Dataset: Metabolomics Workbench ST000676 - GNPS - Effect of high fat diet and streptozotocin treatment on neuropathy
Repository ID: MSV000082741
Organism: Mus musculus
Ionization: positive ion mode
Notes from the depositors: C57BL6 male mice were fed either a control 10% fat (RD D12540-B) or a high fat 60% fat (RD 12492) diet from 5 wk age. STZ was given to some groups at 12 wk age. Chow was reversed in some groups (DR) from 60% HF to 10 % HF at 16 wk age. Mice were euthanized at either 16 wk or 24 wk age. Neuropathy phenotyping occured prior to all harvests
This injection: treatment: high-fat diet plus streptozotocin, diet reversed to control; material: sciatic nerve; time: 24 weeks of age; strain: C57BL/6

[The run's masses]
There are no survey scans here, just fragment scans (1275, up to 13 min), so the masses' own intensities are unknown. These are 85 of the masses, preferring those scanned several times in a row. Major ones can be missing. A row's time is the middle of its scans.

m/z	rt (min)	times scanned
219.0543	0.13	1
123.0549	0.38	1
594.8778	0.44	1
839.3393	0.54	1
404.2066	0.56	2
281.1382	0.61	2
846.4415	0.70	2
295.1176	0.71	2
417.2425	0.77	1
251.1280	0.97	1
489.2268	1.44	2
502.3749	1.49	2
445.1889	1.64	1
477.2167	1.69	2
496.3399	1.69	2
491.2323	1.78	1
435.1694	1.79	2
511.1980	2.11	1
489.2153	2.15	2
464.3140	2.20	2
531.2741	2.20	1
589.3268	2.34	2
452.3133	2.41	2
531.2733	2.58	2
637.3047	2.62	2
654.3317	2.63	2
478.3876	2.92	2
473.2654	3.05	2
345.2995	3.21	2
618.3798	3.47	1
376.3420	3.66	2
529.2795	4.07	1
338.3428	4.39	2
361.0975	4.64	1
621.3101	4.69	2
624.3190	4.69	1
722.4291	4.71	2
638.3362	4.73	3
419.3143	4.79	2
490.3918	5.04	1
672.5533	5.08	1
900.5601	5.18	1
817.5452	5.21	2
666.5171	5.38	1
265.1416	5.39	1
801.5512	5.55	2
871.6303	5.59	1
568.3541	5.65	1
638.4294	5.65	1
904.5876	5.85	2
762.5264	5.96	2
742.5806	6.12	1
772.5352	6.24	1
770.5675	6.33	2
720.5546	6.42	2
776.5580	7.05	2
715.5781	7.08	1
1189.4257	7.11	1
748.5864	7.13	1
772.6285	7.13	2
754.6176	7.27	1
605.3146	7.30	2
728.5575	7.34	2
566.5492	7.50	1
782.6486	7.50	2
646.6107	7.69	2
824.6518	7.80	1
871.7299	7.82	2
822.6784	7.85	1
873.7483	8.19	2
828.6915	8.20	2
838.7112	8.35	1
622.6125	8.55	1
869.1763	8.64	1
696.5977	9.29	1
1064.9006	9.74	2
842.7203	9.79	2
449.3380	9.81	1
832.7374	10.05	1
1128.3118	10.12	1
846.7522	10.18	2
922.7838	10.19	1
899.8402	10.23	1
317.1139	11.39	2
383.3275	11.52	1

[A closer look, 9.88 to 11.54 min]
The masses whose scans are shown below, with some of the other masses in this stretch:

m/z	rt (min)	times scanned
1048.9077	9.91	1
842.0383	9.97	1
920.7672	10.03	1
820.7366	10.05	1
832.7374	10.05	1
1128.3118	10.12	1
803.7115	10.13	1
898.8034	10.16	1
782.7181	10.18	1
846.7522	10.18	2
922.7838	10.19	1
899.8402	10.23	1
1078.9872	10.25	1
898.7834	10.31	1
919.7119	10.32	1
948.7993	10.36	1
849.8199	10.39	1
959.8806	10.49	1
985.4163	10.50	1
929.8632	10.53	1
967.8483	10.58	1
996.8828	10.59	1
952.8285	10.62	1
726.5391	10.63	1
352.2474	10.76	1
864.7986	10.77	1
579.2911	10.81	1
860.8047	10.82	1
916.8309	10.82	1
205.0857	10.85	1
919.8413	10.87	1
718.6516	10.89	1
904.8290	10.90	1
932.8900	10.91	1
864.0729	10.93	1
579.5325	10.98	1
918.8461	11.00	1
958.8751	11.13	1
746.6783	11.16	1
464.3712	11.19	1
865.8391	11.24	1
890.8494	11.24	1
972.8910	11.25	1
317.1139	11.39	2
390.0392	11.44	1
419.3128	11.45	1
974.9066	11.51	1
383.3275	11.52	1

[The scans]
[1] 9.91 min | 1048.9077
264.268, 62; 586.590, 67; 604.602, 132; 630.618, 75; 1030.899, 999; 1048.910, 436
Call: Ion formula probably C64H122NO9+. Estimated probability 0.89. Likely class: Sphingolipids.
Peak assignments:
m/z 264.268 C18H34N+
m/z 586.590 C40H76NO+
m/z 604.602 C40H78NO2+
m/z 630.618 C42H80NO2+
m/z 1030.899 C64H120NO8+ loss of H2O
m/z 1048.910 C64H122NO9+ precursor

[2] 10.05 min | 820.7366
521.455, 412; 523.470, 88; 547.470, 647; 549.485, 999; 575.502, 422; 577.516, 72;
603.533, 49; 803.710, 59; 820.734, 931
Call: Lipid: TG 48:2 (C51H94O6, [M+NH4]+). Only the total of carbons and double bonds is known.
Peak assignments:
m/z 521.455 C33H61O4+
m/z 523.470 C33H63O4+
m/z 547.470 C35H63O4+
m/z 549.485 C35H65O4+
m/z 575.502 C37H67O4+
m/z 577.516 C37H69O4+
m/z 603.533 C39H71O4+
m/z 803.710 C51H95O6+ loss of NH3
m/z 820.734 C51H98NO6+ precursor

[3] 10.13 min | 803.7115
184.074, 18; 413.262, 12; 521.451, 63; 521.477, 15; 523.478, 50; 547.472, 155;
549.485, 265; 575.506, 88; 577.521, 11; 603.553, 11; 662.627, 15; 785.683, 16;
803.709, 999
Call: Comes out with scan 2, and the two masses fit one molecule, C51H94O6, as [M+NH4]+ there and [M+H]+ here. The ion is then C51H95O6+.
Peak assignments:
m/z 547.472 C35H63O4+
m/z 549.485 C35H65O4+
m/z 575.506 C37H67O4+
m/z 577.521 C37H69O4+
m/z 603.553 C36H75O6+
m/z 803.709 C51H95O6+ precursor

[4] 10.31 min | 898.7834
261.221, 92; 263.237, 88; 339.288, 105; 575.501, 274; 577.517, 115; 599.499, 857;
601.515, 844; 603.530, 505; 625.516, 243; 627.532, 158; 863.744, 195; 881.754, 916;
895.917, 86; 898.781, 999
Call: [M+NH4]+ of TG 54:5, C57H100O6 (rule-based lipid annotation). Sum composition; the individual chains are not resolved.
Peak assignments:
m/z 261.221 C18H29O+
m/z 263.237 C18H31O+
m/z 339.288 C21H39O3+
m/z 575.501 C37H67O4+
m/z 577.517 C37H69O4+
m/z 599.499 C39H67O4+
m/z 601.515 C39H69O4+
m/z 625.516 C41H69O4+
m/z 627.532 C41H71O4+
m/z 863.744 C57H99O5+ loss of H2O + NH3
m/z 881.754 C57H101O6+ loss of NH3
m/z 898.781 C57H104NO6+ precursor

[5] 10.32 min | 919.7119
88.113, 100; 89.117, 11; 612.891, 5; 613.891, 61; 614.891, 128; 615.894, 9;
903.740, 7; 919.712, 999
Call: Appears at about the same time as scan 4, and together they fit one molecule, C57H100O6, as [M+NH4]+ there and [M+K]+ here. That would make the ion C57H100KO6+.

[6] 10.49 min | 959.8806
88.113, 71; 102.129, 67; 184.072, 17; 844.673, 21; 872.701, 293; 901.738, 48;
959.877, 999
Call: Ion formula probably C61H116NO6+. What was isolated is the M+1 isotope of that ion.

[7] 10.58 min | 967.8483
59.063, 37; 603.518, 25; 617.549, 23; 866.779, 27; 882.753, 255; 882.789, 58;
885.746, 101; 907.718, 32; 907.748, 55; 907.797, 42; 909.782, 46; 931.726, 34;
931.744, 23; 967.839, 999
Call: Ion formula probably C61H111N2O6+. Another ion of the same compound would help confirm this. Estimated probability 0.78.
Peak assignments:
m/z 866.779 C60H100NO2+
m/z 882.753 C56H100NO6+ loss of C5H11N
m/z 882.789 C57H104NO5+ loss of C4H7NO
m/z 907.797 C59H105NO5+•
m/z 909.782 C58H103NO6+•
m/z 967.839 C61H111N2O6+ precursor

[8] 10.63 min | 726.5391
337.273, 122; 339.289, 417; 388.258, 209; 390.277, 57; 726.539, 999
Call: Composition C41H77NO7P+; not identified further. Estimated probability 1.00.
Peak assignments:
m/z 337.273 C21H37O3+
m/z 339.289 C21H39O3+
m/z 388.258 C20H39NO4P+
m/z 726.539 C41H77NO7P+ precursor

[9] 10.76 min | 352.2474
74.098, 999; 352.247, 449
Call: Ion formula probably C20H34NO4+. A better scan would help confirm this.

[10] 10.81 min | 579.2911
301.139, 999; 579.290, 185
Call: Ion formula probably C32H44NaO8+. A better scan would help confirm this. Estimated probability 0.80.
Peak assignments:
m/z 301.139 C16H22NaO4+
m/z 579.290 C32H44NaO8+ precursor

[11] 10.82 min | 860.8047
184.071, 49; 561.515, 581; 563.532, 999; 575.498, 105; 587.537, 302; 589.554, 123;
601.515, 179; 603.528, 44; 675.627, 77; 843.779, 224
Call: Ion formula probably C55H106NO5+. A better scan would help confirm this.

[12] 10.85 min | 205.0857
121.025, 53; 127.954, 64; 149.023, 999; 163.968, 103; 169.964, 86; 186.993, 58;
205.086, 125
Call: [M+H-H2O]+ of C12H14O4; probably Monobutyl phthalate, CCCCOC(=O)c1ccccc1C(=O)O or a near isomer. Estimated probability 0.83.
Peak assignments:
m/z 149.023 C8H5O3+ loss of C4H8
m/z 205.086 C12H13O3+ precursor
Possible structures for C12H14O4 [M+H-H2O]+ (probability):
Monobutyl phthalate, CCCCOC(=O)c1ccccc1C(=O)O: 40%
not listed: 60%

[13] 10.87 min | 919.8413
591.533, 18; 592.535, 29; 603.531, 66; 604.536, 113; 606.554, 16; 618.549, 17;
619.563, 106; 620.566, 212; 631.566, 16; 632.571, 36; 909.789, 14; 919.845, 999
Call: Ion formula probably C57H111N2O6+. Another ion of the same compound would help confirm this. Estimated probability 0.64.
Peak assignments:
m/z 631.566 C41H75O4+
m/z 919.845 C57H111N2O6+ precursor

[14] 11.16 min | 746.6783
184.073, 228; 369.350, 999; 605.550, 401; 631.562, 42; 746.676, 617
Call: Composition C51H88NO2+; not identified further. Estimated probability 1.00.
Peak assignments:
m/z 369.350 C27H45+
m/z 605.550 C42H71NO+•
m/z 746.676 C51H88NO2+ precursor

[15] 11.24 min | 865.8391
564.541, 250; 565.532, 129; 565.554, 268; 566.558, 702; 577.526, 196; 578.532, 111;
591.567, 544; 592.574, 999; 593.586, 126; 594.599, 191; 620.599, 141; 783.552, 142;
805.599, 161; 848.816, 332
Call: Ion formula probably C55H110NO5+. What was isolated is the M+1 isotope of that ion.

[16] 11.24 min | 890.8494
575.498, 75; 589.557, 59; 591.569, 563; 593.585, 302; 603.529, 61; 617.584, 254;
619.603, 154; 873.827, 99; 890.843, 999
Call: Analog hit: TG 56:2 | [M+NH4]+ | delta -42.0106 | -C2H2O. So [M+NH4]+ of C57H108O5. Treat the relationship as a lead only.
Peak assignments:
m/z 591.569 C39H75O3+
m/z 593.585 C39H77O3+
m/z 617.584 C41H77O3+
m/z 890.843 C57H112NO5+ precursor

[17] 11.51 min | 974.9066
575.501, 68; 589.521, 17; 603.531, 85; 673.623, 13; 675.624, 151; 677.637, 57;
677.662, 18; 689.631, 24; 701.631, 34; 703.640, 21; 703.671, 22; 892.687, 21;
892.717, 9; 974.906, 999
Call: Composition C62H120NO6+; not identified further. Estimated probability 1.00.
Peak assignments:
m/z 575.501 C37H67O4+
m/z 589.521 C38H69O4+
m/z 603.531 C39H71O4+
m/z 675.624 C44H83O4+
m/z 689.631 C44H83NO4+•
m/z 701.631 C45H83NO4+•
m/z 974.906 C62H120NO6+ precursor

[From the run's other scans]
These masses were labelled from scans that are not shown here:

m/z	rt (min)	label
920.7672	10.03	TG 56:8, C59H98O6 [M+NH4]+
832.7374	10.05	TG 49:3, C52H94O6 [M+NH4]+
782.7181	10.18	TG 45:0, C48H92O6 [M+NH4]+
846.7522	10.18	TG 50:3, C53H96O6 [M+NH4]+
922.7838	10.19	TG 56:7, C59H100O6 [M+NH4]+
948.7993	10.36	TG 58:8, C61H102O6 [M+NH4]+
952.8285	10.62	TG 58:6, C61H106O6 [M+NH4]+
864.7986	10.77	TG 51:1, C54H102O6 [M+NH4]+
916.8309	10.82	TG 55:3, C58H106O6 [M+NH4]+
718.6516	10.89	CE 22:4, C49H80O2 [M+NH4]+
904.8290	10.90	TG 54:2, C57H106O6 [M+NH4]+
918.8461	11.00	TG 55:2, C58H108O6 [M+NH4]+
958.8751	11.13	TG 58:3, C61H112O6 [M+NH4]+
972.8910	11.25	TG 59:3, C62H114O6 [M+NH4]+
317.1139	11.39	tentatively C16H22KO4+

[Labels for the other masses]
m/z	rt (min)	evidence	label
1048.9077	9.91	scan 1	tentatively C64H122NO9+
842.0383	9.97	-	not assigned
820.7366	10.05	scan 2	TG 48:2, C51H94O6 [M+NH4]+
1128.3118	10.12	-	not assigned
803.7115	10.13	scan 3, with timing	probably [M+H]+ of the molecule that gives 820.7366 (TG 48:2)
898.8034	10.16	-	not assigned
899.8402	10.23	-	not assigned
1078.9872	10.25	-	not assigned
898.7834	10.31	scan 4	TG 54:5, C57H100O6 [M+NH4]+
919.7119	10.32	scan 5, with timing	probably [M+K]+ of the molecule that gives 898.7834 (TG 54:5)
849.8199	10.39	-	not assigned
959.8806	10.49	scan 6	perhaps an isotope peak of C61H116NO6+
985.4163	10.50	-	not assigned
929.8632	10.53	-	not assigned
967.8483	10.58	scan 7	tentatively C61H111N2O6+
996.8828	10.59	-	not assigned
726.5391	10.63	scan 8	C41H77NO7P+
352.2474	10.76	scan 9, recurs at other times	tentatively C20H34NO4+ (perhaps background, or a peak's tail)
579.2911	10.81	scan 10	tentatively C32H44NaO8+
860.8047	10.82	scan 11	tentatively C55H106NO5+
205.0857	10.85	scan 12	likely Monobutyl phthalate or an isomer, C12H14O4 [M+H-H2O]+, usually a lab contaminant
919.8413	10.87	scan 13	tentatively C57H111N2O6+
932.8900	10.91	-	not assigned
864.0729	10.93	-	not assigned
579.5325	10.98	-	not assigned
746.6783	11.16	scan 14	C51H88NO2+
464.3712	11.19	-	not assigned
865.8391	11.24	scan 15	perhaps an isotope peak of C55H110NO5+
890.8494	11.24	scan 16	probably C57H108O5 [M+NH4]+
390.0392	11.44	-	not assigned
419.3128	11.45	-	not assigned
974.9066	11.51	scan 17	C62H120NO6+
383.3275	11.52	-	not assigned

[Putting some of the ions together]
- At 10.05 min, 2 masses probably come from one molecule, TG 48:2 (C51H94O6): 820.7366 [M+NH4]+ and 803.7115 [M+H]+.
- At 10.31 min, 2 masses probably come from one molecule, TG 54:5 (C57H100O6): 898.7834 [M+NH4]+ and 919.7119 [M+K]+.